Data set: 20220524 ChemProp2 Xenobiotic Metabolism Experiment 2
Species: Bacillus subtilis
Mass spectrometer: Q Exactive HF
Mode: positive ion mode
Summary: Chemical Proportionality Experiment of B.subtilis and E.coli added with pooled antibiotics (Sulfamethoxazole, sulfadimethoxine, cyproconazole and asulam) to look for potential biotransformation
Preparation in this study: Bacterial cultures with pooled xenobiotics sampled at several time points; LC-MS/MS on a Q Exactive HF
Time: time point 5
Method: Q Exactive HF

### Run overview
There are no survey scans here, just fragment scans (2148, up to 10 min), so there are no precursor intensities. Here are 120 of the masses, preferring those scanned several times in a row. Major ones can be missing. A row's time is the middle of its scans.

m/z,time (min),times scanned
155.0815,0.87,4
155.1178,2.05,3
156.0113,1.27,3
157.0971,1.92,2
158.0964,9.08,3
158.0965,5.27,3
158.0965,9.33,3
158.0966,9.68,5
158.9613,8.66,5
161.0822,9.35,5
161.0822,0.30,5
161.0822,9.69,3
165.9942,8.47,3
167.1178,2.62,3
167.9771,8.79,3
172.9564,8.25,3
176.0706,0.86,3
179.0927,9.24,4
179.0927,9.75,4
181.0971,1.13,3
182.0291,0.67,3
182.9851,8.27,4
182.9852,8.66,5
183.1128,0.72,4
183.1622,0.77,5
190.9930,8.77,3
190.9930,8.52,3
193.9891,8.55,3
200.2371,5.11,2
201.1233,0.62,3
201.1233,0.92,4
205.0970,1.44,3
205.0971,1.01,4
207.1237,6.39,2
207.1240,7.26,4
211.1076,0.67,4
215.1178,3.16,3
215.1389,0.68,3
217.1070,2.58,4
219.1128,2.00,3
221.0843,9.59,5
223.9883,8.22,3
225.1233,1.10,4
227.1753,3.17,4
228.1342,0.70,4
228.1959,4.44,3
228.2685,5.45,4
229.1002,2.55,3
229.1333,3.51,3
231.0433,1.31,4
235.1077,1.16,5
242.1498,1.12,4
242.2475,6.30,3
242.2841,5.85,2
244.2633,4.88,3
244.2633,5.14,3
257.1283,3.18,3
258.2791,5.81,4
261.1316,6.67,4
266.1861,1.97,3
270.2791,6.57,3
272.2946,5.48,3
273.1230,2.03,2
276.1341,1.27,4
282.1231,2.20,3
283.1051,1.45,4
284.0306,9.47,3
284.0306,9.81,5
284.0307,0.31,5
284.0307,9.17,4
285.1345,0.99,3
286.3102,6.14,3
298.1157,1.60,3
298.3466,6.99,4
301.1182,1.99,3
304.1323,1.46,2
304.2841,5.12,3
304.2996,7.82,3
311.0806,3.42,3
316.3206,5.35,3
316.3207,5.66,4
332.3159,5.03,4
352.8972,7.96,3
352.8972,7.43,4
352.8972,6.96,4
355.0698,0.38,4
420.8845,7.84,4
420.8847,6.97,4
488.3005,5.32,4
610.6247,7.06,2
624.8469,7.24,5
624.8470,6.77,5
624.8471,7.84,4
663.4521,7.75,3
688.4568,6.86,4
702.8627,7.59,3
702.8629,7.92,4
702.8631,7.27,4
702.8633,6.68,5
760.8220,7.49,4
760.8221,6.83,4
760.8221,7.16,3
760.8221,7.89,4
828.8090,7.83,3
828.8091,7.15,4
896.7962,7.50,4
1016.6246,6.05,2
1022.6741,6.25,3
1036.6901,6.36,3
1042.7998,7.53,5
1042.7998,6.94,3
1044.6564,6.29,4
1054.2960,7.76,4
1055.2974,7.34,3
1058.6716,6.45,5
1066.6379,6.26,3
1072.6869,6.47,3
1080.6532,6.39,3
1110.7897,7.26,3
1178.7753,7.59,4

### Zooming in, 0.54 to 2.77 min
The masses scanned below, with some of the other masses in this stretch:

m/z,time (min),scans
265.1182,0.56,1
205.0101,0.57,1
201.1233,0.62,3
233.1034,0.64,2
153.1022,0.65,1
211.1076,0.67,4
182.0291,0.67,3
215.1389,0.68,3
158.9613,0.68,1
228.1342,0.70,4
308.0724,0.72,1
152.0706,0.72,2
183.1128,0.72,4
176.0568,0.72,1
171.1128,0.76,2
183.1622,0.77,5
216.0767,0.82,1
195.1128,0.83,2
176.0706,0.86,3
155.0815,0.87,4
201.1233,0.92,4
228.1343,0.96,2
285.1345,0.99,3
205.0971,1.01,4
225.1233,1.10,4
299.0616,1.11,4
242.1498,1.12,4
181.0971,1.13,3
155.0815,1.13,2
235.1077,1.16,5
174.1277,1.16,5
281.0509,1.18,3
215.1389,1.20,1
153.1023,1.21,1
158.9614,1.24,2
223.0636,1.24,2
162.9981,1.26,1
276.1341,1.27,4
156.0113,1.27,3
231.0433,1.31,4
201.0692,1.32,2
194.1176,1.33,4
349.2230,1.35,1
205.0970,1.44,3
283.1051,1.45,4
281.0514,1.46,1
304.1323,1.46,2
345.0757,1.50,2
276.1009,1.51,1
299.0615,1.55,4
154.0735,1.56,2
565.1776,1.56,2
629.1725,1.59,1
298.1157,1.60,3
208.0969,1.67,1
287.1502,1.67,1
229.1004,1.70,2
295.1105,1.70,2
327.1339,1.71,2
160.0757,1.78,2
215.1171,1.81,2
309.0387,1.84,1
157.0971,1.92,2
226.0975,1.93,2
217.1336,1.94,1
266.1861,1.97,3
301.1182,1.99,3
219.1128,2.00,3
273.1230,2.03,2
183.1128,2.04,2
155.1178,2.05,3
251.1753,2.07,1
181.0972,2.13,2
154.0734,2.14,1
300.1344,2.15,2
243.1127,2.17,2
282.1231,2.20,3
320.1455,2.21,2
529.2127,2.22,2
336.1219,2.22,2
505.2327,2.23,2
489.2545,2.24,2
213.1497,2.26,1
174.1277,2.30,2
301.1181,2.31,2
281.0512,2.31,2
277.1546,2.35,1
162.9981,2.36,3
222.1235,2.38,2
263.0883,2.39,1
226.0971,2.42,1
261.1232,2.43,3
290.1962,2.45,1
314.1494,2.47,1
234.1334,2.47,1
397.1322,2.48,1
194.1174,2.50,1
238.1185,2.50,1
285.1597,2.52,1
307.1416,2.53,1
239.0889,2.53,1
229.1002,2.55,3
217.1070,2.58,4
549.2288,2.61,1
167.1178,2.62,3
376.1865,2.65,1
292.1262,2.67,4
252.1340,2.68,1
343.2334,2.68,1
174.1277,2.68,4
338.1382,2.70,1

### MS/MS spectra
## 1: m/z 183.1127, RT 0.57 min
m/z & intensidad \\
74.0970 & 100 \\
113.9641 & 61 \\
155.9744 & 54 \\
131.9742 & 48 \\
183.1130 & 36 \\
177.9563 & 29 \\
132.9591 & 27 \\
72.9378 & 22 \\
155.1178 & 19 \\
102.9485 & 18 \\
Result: Best ion formula, uncertain: C9H15N2O2+. Much of the strong signal is not assigned to this ion.

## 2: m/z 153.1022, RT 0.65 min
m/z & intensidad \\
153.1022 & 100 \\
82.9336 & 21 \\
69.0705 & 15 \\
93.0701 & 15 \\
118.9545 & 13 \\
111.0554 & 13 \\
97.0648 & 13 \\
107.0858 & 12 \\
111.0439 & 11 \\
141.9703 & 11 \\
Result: Best ion formula, uncertain: C8H13N2O+. This scan alone may not settle the call.

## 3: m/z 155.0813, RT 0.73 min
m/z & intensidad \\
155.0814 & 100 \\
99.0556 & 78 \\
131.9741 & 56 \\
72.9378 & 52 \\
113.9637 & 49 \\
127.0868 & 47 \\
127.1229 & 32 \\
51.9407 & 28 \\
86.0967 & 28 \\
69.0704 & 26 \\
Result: Best ion formula, uncertain: C7H11N2O2+.

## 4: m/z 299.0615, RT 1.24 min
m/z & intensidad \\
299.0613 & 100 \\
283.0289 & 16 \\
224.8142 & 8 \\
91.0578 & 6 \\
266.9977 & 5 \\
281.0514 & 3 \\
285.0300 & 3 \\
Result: Reads as metal adduct ion. (p = 0.52)

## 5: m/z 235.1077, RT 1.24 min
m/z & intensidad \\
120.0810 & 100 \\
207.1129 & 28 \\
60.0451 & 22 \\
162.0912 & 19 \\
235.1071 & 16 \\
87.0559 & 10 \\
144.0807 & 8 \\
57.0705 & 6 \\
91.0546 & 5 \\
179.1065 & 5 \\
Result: Tentatively CYCLO(-PHE-SER), O=C1NC(Cc2ccccc2)C(=O)NC1CO or a related isomer (C12H14N2O3, [M+H]+). (p = 0.62). Likely class: Carboxylic acids and derivatives.
Annotated peaks: 235.1071: precursor; 207.1129: C11H15N2O2+; 179.1065: C11H15O2+; 162.0912: C10H12NO+; 144.0807: C10H10N+; 120.0810: C8H10N+; 91.0546: C7H7+; 87.0559: C3H7N2O+; 60.0451: C2H6NO+; 57.0705: C4H9+

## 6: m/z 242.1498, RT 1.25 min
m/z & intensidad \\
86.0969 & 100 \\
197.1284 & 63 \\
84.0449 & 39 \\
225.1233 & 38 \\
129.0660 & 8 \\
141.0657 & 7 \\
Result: Tentatively CC(C)CC1NC(=O)C(CCC(N)=O)NC1=O or a related isomer (C11H19N3O3, [M+H]+). (p = 0.64).
Annotated peaks: 225.1233: C11H17N2O3+; 197.1284: C10H17N2O2+; 141.0657: C6H9N2O2+; 129.0660: C5H9N2O2+; 86.0969: C5H12N+; 84.0449: C4H6NO+

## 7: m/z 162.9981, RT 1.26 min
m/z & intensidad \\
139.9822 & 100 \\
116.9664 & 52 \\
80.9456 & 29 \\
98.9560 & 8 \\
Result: Reads as inorganic or metal-containing ion. (p = 0.80)

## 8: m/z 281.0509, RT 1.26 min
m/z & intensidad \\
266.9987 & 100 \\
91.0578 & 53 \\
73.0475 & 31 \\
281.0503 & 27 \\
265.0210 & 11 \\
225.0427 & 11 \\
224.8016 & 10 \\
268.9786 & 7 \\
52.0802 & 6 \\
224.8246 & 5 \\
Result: Reads as siloxane background ion. (p = 0.95)

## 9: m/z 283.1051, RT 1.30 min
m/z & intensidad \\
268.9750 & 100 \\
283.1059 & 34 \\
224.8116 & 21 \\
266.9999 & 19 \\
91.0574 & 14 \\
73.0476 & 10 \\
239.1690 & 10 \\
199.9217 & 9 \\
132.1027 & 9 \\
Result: The ion is C14H16N2NaO3+. Another ion of the same compound would help confirm this. Much of the strong signal is not assigned to this ion.

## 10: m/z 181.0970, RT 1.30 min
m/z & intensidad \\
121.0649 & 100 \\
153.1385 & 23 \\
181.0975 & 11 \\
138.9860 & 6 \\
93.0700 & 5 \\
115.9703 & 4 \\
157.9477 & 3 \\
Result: Best ion formula, uncertain: C9H13N2O2+. Possibly formed in the source. (p = 0.82).
Annotated peaks: 181.0975: precursor; 121.0649: C8H9O+; 93.0700: C7H9+

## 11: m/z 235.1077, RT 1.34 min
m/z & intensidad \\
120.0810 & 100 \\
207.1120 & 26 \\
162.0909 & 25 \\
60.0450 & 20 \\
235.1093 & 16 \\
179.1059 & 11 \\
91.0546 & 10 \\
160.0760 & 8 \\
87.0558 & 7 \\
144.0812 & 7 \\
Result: Tentatively CYCLO(-PHE-SER), O=C1NC(Cc2ccccc2)C(=O)NC1CO or a related isomer (C12H14N2O3, [M+H]+). (p = 0.61). Likely class: Carboxylic acids and derivatives.
Annotated peaks: 235.1093: precursor; 179.1059: C11H15O2+; 162.0909: C10H12NO+; 160.0760: C10H10NO+; 144.0812: C10H10N+; 120.0810: C8H10N+; 91.0546: C7H7+; 87.0558: C3H7N2O+; 60.0450: C2H6NO+

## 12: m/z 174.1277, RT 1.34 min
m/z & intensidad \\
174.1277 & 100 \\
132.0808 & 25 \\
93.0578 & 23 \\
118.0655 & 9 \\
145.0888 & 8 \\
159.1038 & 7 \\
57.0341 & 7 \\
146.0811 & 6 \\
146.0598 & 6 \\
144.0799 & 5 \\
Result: Likely 2,2,4-Trimethyl-1,2-dihydroquinoline, CC1=CC(C)(C)Nc2ccccc21 (C12H15N, [M+H]+). (p = 0.74).
Structure candidates for C12H15N [M+H]+, most likely first: 2,2,4-Trimethyl-1,2-dihydroquinoline, CC1=CC(C)(C)Nc2ccccc21, p=74%; not listed, p=26%
Annotated peaks: 174.1277: precursor; 159.1038: C11H13N+•; 145.0888: C10H11N+•; 144.0799: C10H10N+; 132.0808: C9H10N+; 118.0655: C8H8N+; 93.0578: C6H7N+•

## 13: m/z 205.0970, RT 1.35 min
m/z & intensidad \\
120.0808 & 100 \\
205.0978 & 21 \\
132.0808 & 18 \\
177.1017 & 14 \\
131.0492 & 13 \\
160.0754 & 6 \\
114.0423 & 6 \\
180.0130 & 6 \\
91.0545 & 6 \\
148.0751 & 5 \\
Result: Tentatively O=C1CNC(=O)C(Cc2ccccc2)N1 or a related isomer (C11H12N2O2, [M+H]+). (p = 0.57).
Annotated peaks: 205.0978: precursor; 177.1017: C10H13N2O+; 160.0754: C10H10NO+; 148.0751: C9H10NO+; 132.0808: C9H10N+; 131.0492: C9H7O+; 120.0808: C8H10N+; 91.0545: C7H7+

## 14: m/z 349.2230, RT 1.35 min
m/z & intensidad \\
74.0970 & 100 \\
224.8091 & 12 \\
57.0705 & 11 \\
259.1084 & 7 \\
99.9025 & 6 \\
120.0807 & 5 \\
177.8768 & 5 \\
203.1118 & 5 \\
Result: Low-mass fragments fit 120.0807 C8H10N+, 74.0970 C4H12N+.

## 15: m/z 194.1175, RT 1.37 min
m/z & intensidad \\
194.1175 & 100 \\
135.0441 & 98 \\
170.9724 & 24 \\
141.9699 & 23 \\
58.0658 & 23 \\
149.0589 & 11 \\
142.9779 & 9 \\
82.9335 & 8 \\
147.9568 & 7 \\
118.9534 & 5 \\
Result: Ion C11H16NO2+, likely [M+H]+ of C11H15NO2; structure open. This scan alone may not settle the call. (p = 0.90).
Structure candidates for C11H15NO2 [M+H]+, most likely first: 3,4-Methylenedioxy-N-methylamphetamine (MDMA), CNC(C)Cc1ccc2c(c1)OCO2, p=14%; not listed, p=86%
Annotated peaks: 194.1175: precursor; 149.0589: C9H9O2+; 135.0441: C8H7O2+; 58.0658: C3H8N+

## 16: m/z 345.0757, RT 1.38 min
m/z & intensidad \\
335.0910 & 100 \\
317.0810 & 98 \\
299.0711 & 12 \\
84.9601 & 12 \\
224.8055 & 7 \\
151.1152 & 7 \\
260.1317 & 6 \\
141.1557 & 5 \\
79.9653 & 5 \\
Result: Best ion formula, uncertain: C21H13O5+. Much of the strong signal is not assigned to this ion.

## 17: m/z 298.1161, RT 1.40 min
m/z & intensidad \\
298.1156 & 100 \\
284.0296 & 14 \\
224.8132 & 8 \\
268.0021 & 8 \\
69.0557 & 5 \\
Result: The ion is C14H17N3NaO3+. Another ion of the same compound would help confirm this.

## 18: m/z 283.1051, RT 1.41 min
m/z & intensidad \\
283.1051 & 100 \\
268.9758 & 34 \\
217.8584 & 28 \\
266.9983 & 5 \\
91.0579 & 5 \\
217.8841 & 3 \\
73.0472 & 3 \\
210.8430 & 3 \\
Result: The ion is C14H16N2NaO3+. Another ion of the same compound would help confirm this.

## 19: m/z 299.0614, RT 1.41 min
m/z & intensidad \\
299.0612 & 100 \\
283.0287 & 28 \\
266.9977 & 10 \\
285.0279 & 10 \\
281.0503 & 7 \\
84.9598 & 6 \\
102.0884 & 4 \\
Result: Reads as metal adduct ion. (p = 0.52)

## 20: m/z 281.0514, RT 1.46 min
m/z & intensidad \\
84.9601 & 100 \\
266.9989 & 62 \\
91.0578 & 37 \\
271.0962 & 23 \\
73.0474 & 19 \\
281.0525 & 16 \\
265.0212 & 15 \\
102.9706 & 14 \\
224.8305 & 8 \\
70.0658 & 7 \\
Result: Reads as siloxane background ion. (p = 0.95)

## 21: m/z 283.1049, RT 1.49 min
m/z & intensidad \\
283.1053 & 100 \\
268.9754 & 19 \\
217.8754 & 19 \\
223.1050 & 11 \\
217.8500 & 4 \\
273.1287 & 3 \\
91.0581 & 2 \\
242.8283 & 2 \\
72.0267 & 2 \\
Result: The ion is C14H16N2NaO3+. Another ion of the same compound would help confirm this.

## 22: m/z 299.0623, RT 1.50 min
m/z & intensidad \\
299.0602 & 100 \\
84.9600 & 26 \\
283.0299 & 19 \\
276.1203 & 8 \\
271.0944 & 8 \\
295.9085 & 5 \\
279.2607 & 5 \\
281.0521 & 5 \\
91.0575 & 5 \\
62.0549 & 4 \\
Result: Reads as metal adduct ion. This scan alone may not settle the call. (p = 0.70)

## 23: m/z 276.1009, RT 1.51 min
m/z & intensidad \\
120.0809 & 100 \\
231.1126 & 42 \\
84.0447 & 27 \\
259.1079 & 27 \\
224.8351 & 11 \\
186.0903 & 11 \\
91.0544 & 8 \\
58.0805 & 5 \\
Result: Low-mass fragments fit 120.0809 C8H10N+, 91.0544 C7H7+, 84.0447 C4H6NO+.

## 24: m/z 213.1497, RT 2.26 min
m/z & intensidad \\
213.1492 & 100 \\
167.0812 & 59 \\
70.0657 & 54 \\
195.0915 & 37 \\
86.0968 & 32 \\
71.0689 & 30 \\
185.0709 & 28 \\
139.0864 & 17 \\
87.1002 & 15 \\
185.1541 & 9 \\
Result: Losses from the precursor: CO to 185.1541.

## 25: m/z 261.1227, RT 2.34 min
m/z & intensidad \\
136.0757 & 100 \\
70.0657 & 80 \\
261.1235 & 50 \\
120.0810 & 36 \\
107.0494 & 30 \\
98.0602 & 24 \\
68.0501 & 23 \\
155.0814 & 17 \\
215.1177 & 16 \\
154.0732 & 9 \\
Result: [M+H]+ of C14H16N2O3; probably cyclo(tyrosyl-prolyl), O=C1NC(Cc2ccc(O)cc2)C(=O)N2CCCC12 or a near isomer. (p = 0.88).
Annotated peaks: 261.1235: precursor; 215.1177: C13H15N2O+; 155.0814: C7H11N2O2+; 136.0757: C8H10NO+; 120.0810: C8H10N+; 107.0494: C7H7O+; 98.0602: C5H8NO+; 70.0657: C4H8N+; 68.0501: C4H6N+

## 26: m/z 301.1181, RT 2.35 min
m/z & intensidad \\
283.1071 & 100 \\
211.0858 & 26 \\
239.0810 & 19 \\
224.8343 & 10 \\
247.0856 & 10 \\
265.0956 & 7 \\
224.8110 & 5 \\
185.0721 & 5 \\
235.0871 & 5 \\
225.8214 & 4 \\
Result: Tentatively 3,4,5-trihydroxy-1-(9H-pyrido[3,4-b]indol-1-yl)pentan-1-one, O=C(CC(O)C(O)CO)c1nccc2c1[nH]c1ccccc12 (C16H16N2O4, [M+H]+). (p = 0.63).
Structure candidates for C16H16N2O4 [M+H]+, most likely first: 3,4,5-trihydroxy-1-(9H-pyrido[3,4-b]indol-1-yl)pentan-1-one, O=C(CC(O)C(O)CO)c1nccc2c1[nH]c1ccccc12, p=63%; 3,4,5-trihydroxy-2-(9H-pyrido[3,4-b]indol-1-yl)pentanal, O=CC(c1nccc2c1[nH]c1ccccc12)C(O)C(O)CO, p=3%; not listed, p=34%
Annotated peaks: 283.1071: C16H15N2O3+; 239.0810: C14H11N2O2+; 235.0871: C15H11N2O+; 211.0858: C13H11N2O+; 185.0721: C11H9N2O+

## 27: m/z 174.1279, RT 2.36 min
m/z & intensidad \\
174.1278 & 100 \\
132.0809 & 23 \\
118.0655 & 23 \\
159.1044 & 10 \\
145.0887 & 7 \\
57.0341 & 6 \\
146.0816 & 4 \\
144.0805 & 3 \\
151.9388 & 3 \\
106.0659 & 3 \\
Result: Likely 2,2,4-Trimethyl-1,2-dihydroquinoline, CC1=CC(C)(C)Nc2ccccc21 (C12H15N, [M+H]+). (p = 0.75).
Structure candidates for C12H15N [M+H]+, most likely first: 2,2,4-Trimethyl-1,2-dihydroquinoline, CC1=CC(C)(C)Nc2ccccc21, p=75%; not listed, p=25%
Annotated peaks: 174.1278: precursor; 159.1044: C11H13N+•; 145.0887: C10H11N+•; 144.0805: C10H10N+; 132.0809: C9H10N+; 118.0655: C8H8N+; 106.0659: C7H8N+

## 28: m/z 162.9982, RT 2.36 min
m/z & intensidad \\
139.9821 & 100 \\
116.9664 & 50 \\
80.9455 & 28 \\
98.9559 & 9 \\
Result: Reads as inorganic or metal-containing ion. (p = 0.80)

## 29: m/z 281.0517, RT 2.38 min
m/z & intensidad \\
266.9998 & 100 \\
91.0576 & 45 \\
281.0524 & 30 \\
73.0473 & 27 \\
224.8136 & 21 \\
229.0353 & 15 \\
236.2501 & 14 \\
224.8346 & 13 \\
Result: Reads as siloxane background ion. (p = 0.95)

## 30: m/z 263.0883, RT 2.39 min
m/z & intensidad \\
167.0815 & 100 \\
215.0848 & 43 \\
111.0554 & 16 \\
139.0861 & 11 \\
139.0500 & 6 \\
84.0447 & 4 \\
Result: Tentatively 3,6-bis(2-methylsulfanylethyl)piperazine-2,5-dione, CSCCC1NC(=O)C(CCSC)NC1=O or a related isomer (C10H18N2O2S2, [M+H]+). (p = 0.68).
Annotated peaks: 215.0848: C9H15N2O2S+; 167.0815: C8H11N2O2+; 139.0861: C7H11N2O+; 139.0500: C6H7N2O2+; 111.0554: C5H7N2O+; 84.0447: C4H6NO+

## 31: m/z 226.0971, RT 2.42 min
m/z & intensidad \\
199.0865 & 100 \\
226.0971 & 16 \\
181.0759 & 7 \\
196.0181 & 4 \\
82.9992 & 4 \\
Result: Ion C13H12N3O+, likely [M+H]+ of C13H11N3O; structure open. (p = 0.81).
Structure candidates for C13H11N3O [M+H]+, most likely first: 8-amino-7-methylphenazin-2-ol, Cc1cc2nc3ccc(O)cc3nc2cc1N, p=12%; not listed, p=88%
Annotated peaks: 226.0971: precursor; 199.0865: C12H11N2O+; 181.0759: C12H9N2+

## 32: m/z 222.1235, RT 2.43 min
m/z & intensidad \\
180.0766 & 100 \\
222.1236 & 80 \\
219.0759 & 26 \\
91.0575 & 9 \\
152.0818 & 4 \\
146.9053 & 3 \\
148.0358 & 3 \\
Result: Best ion formula, uncertain: C11H16N3O2+. (p = 0.63).
Annotated peaks: 222.1236: precursor; 180.0766: C8H10N3O2+

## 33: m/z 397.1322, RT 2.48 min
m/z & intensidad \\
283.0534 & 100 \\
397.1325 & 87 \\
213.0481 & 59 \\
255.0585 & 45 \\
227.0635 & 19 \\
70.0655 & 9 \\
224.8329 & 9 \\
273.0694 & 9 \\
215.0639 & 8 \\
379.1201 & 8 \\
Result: Ion C20H21N4O3S+, likely [M+H]+ of C20H20N4O3S; structure open. (p = 0.74).
Annotated peaks: 397.1325: precursor; 283.0534: C15H11N2O2S+; 273.0694: C14H13N2O2S+; 255.0585: C14H11N2OS+; 227.0635: C13H11N2S+; 215.0639: C12H11N2S+; 213.0481: C12H9N2S+; 70.0655: C4H8N+

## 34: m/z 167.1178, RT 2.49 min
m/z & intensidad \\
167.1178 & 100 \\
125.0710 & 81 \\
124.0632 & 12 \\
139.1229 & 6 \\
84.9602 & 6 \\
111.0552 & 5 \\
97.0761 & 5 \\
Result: Likely 3-Isobutyl-2-methoxypyrazine, COc1nccnc1CC(C)C (C9H14N2O, [M+H]+). (p = 0.75).
Structure candidates for C9H14N2O [M+H]+, most likely first: 3-Isobutyl-2-methoxypyrazine, COc1nccnc1CC(C)C, p=75%; 5-methyl-3-(2-methylpropyl)-1H-pyrazin-2-one, Cc1c[nH]c(=O)c(CC(C)C)n1, p=4%; not listed, p=21%
Annotated peaks: 167.1178: precursor; 139.1229: C8H15N2+; 125.0710: C6H9N2O+; 124.0632: C6H8N2O+•; 111.0552: C5H7N2O+ (piece *c1nccnc1OC); 97.0761: C5H9N2+

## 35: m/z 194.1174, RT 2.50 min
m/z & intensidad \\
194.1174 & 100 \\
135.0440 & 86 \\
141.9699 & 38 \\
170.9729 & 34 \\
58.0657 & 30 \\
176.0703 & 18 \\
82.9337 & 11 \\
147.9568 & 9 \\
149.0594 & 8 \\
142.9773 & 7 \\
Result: The ion is C11H16NO2+. This scan alone may not settle the call. (p = 0.98).
Annotated peaks: 194.1174: precursor; 149.0594: C9H9O2+; 135.0440: C8H7O2+; 58.0657: C3H8N+

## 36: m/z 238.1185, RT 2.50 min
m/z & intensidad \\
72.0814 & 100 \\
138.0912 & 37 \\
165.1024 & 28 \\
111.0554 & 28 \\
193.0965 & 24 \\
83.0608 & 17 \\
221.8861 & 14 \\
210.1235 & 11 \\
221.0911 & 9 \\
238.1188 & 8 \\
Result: Ion C11H16N3O3+, likely [M+H]+ of C11H15N3O3; structure open. (p = 0.74).
Annotated peaks: 238.1188: precursor; 210.1235: C10H16N3O2+; 193.0965: C10H13N2O2+; 165.1024: C9H13N2O+; 138.0912: C8H12NO+; 111.0554: C5H7N2O+; 83.0608: C4H7N2+; 72.0814: C4H10N+

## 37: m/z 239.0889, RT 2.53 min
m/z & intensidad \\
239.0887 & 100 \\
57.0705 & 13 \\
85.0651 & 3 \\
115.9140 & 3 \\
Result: Tentatively Lactone G (AA-DEG), O=C1CCCCC(=O)OCCOCCO1 (C10H16O5, [M+Na]+). Another ion of the same compound would help confirm this. (p = 0.58).
Annotated peaks: 239.0887: precursor; 85.0651: C5H9O+; 57.0705: C4H9+

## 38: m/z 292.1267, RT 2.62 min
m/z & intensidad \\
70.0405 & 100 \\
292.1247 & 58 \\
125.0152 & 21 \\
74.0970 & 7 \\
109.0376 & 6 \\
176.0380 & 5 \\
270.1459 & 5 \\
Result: Low-mass fragments fit 74.0970 C4H12N+, 70.0405 C2H4N3+.

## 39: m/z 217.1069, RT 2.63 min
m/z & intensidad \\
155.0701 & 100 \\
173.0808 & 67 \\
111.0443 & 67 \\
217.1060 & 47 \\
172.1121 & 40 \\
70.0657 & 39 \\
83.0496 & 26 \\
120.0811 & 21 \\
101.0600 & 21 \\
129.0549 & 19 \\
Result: Comes out with scan 37, and together they fit one molecule, C10H16O5, as [M+Na]+ there and [M+H]+ here. Without that clue: Low-mass fragments fit 173.0808 C8H13O4+, 155.0701 C8H11O3+, 129.0549 C6H9O3+, 120.0811 C8H10N+, 111.0443 C6H7O2+, 101.0600 C5H9O2+, 83.0496 C5H7O+, 70.0657 C4H8N+.

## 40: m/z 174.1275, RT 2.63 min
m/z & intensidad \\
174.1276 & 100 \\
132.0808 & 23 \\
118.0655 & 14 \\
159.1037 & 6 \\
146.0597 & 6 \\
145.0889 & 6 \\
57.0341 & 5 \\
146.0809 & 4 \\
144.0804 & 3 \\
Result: Likely 2,2,4-Trimethyl-1,2-dihydroquinoline, CC1=CC(C)(C)Nc2ccccc21 (C12H15N, [M+H]+). (p = 0.77).
Structure candidates for C12H15N [M+H]+, most likely first: 2,2,4-Trimethyl-1,2-dihydroquinoline, CC1=CC(C)(C)Nc2ccccc21, p=77%; not listed, p=23%
Annotated peaks: 174.1276: precursor; 159.1037: C11H13N+•; 145.0889: C10H11N+•; 144.0804: C10H10N+; 132.0808: C9H10N+; 118.0655: C8H8N+

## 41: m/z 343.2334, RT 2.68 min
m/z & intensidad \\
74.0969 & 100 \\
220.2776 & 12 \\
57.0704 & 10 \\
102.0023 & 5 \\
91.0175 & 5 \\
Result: Low-mass fragments fit 74.0969 C4H12N+, 57.0704 C4H9+.

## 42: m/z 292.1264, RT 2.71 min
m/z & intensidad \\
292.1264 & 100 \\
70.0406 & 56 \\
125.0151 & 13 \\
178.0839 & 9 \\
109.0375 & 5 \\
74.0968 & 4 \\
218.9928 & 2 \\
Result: Best ion formula, uncertain: C12H19N3NaO4+. This scan alone may not settle the call. (p = 0.88).
Annotated peaks: 292.1264: precursor; 178.0839: C8H13NNaO2+; 109.0375: C3H6N2NaO+; 74.0968: C4H12N+

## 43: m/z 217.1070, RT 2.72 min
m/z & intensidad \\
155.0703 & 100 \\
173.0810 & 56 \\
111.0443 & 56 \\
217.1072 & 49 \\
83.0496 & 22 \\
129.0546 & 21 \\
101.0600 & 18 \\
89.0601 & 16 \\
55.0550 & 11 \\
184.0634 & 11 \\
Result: Appears at about the same time as scan 37, and together they fit one molecule, C10H16O5, as [M+Na]+ there and [M+H]+ here. Tentatively Lactone G (AA-DEG), O=C1CCCCC(=O)OCCOCCO1 (C10H16O5, [M+H]+). (p = 0.61).
Structure candidates for C10H16O5 [M+H]+, most likely first: Lactone G (AA-DEG), O=C1CCCCC(=O)OCCOCCO1, p=61%; not listed, p=39%
Annotated peaks: 217.1072: precursor; 173.0810: C8H13O4+; 155.0703: C8H11O3+; 129.0546: C6H9O3+; 111.0443: C6H7O2+; 101.0600: C5H9O2+; 89.0601: C4H9O2+; 83.0496: C5H7O+; 55.0550: C4H7+

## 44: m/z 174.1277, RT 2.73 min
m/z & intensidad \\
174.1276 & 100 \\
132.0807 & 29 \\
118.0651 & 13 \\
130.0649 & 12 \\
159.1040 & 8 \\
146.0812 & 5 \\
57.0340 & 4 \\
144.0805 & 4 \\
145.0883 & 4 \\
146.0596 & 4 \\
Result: Tentatively 2,2,4-Trimethyl-1,2-dihydroquinoline, CC1=CC(C)(C)Nc2ccccc21 (C12H15N, [M+H]+). (p = 0.69).
Structure candidates for C12H15N [M+H]+, most likely first: 2,2,4-Trimethyl-1,2-dihydroquinoline, CC1=CC(C)(C)Nc2ccccc21, p=69%; not listed, p=31%
Annotated peaks: 174.1276: precursor; 159.1040: C11H13N+•; 145.0883: C10H11N+•; 144.0805: C10H10N+; 132.0807: C9H10N+; 130.0649: C9H8N+; 118.0651: C8H8N+

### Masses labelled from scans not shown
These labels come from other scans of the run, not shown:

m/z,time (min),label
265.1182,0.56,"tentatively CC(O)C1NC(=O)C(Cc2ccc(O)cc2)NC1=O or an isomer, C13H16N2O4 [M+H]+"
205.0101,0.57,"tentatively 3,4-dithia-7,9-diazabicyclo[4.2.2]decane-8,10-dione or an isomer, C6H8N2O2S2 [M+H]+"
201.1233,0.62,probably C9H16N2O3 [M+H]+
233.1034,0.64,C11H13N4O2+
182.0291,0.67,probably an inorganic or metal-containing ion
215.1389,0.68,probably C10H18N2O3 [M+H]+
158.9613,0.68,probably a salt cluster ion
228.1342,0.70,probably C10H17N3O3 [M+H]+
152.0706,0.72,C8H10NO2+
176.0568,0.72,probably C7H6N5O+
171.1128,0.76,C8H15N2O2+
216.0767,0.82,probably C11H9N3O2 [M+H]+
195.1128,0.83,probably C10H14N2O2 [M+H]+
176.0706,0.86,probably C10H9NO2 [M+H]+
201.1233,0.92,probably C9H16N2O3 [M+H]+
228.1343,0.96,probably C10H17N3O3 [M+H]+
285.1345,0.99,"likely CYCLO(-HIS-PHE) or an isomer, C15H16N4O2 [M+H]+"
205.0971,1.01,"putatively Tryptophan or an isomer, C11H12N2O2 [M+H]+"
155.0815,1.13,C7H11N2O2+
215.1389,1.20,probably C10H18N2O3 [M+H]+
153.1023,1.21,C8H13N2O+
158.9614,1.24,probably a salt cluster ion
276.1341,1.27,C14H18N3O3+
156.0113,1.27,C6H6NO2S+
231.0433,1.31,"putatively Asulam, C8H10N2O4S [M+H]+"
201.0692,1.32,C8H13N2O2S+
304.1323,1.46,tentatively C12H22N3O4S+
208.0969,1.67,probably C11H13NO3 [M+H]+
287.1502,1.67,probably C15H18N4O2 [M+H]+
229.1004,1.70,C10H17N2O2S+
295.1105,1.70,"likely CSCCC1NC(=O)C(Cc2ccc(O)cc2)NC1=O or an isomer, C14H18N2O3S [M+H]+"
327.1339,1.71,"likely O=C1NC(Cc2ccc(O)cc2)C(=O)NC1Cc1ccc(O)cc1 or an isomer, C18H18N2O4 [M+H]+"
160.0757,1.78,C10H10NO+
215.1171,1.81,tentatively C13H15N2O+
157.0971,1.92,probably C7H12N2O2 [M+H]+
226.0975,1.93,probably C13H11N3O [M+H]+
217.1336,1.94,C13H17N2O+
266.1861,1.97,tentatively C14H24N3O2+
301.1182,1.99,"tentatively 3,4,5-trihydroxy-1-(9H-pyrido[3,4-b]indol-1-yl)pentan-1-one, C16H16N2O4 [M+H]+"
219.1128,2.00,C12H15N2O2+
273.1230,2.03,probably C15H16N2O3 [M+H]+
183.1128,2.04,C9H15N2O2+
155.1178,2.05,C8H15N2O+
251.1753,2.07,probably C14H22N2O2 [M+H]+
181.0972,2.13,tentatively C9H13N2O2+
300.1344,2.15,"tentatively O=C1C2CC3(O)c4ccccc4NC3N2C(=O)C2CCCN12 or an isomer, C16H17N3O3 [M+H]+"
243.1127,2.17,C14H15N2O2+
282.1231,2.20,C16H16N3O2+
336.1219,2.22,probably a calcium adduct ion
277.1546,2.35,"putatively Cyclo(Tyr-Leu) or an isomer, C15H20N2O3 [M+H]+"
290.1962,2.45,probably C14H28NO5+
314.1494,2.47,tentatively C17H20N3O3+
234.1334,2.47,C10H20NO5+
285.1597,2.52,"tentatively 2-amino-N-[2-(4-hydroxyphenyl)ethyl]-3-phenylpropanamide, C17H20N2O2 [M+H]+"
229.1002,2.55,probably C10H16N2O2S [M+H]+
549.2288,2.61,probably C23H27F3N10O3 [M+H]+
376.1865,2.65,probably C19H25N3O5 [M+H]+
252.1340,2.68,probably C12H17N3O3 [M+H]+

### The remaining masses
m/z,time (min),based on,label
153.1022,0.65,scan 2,tentatively C8H13N2O+
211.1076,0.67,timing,probably [M+H-NH3]+ of the molecule that gives 228.1342 (C10H17N3O3)
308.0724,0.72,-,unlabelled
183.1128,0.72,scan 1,tentatively C9H15N2O2+ (the spectrum may be mixed)
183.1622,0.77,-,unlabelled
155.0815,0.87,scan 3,tentatively C7H11N2O2+
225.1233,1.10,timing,probably [M+H-NH3]+ of the molecule that gives 242.1498 (tentatively CC(C)CC1NC(=O)C(CCC(N)=O)NC1=O or an isomer)
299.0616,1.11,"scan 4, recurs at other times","probably a metal adduct ion (perhaps background, or a peak's tail)"
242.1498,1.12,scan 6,"tentatively CC(C)CC1NC(=O)C(CCC(N)=O)NC1=O or an isomer, C11H19N3O3 [M+H]+"
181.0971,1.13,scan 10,tentatively C9H13N2O2+
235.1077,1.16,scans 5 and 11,"tentatively CYCLO(-PHE-SER) or an isomer, C12H14N2O3 [M+H]+"
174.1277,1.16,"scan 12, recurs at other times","likely 2,2,4-Trimethyl-1,2-dihydroquinoline, C12H15N [M+H]+, usually a lab contaminant (perhaps background, or a peak's tail)"
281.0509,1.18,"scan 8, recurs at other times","probably a siloxane background ion (perhaps background, or a peak's tail)"
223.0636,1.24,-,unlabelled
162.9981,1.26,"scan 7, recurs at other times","probably an inorganic or metal-containing ion (perhaps background, or a peak's tail)"
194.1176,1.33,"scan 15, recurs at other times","probably C11H15NO2 [M+H]+ (perhaps background, or a peak's tail)"
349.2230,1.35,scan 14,unlabelled
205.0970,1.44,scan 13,"tentatively O=C1CNC(=O)C(Cc2ccccc2)N1 or an isomer, C11H12N2O2 [M+H]+"
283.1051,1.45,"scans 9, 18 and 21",probably C14H16N2NaO3+ (the spectrum may be mixed)
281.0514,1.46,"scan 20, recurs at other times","probably a siloxane background ion (perhaps background, or a peak's tail)"
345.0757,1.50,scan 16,tentatively C21H13O5+ (the spectrum may be mixed)
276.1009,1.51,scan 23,unlabelled
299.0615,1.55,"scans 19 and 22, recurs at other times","probably a metal adduct ion (perhaps background, or a peak's tail)"
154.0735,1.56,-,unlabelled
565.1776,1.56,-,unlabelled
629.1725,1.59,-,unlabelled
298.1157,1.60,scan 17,probably C14H17N3NaO3+
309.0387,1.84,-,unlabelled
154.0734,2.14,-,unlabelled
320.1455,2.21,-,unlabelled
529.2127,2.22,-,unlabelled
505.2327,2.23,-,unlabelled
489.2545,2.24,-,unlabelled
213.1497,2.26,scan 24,unlabelled
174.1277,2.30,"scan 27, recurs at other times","likely 2,2,4-Trimethyl-1,2-dihydroquinoline, C12H15N [M+H]+, usually a lab contaminant (perhaps background, or a peak's tail)"
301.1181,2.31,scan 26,"tentatively 3,4,5-trihydroxy-1-(9H-pyrido[3,4-b]indol-1-yl)pentan-1-one, C16H16N2O4 [M+H]+"
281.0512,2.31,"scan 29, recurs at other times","probably a siloxane background ion (perhaps background, or a peak's tail)"
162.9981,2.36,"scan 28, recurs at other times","probably an inorganic or metal-containing ion (perhaps background, or a peak's tail)"
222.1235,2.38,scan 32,tentatively C11H16N3O2+
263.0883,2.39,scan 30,"tentatively 3,6-bis(2-methylsulfanylethyl)piperazine-2,5-dione or an isomer, C10H18N2O2S2 [M+H]+"
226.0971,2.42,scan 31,probably C13H11N3O [M+H]+
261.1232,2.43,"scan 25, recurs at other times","likely cyclo(tyrosyl-prolyl) or an isomer, C14H16N2O3 [M+H]+ (perhaps background, or a peak's tail)"
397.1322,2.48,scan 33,probably C20H20N4O3S [M+H]+
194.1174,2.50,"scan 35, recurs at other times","probably C11H16NO2+ (perhaps background, or a peak's tail)"
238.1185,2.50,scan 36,probably C11H15N3O3 [M+H]+
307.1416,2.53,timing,probably [M+Na]+ of the molecule that gives 285.1597 (C17H20N2O2)
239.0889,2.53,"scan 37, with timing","probably [M+Na]+ of the molecule that gives 217.1070 (tentatively Lactone G (AA-DEG)), usually a lab contaminant"
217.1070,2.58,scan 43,"tentatively Lactone G (AA-DEG), C10H16O5 [M+H]+, usually a lab contaminant"
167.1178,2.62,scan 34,"likely 3-Isobutyl-2-methoxypyrazine, C9H14N2O [M+H]+"
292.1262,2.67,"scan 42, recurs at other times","tentatively C12H19N3NaO4+ (perhaps background, or a peak's tail)"
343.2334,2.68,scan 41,unlabelled
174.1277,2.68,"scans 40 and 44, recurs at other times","likely 2,2,4-Trimethyl-1,2-dihydroquinoline, C12H15N [M+H]+, usually a lab contaminant (perhaps background, or a peak's tail)"
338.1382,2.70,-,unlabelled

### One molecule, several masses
- At 0.70 min, 2 masses probably come from one molecule, C10H17N3O3: 228.1342 [M+H]+ and 211.1076 [M+H-NH3]+.
- At 1.12 min, 2 masses probably come from one molecule, tentatively CC(C)CC1NC(=O)C(CCC(N)=O)NC1=O or an isomer (C11H19N3O3): 242.1498 [M+H]+ and 225.1233 [M+H-NH3]+.
- At 2.52 min, 2 masses probably come from one molecule, tentatively 2-amino-N-[2-(4-hydroxyphenyl)ethyl]-3-phenylpropanamide (C17H20N2O2): 285.1597 [M+H]+ and 307.1416 [M+Na]+.
- At 2.58 min, 2 masses probably come from one molecule, tentatively Lactone G (AA-DEG) (C10H16O5), usually a lab contaminant: 217.1070 [M+H]+ and 239.0889 [M+Na]+.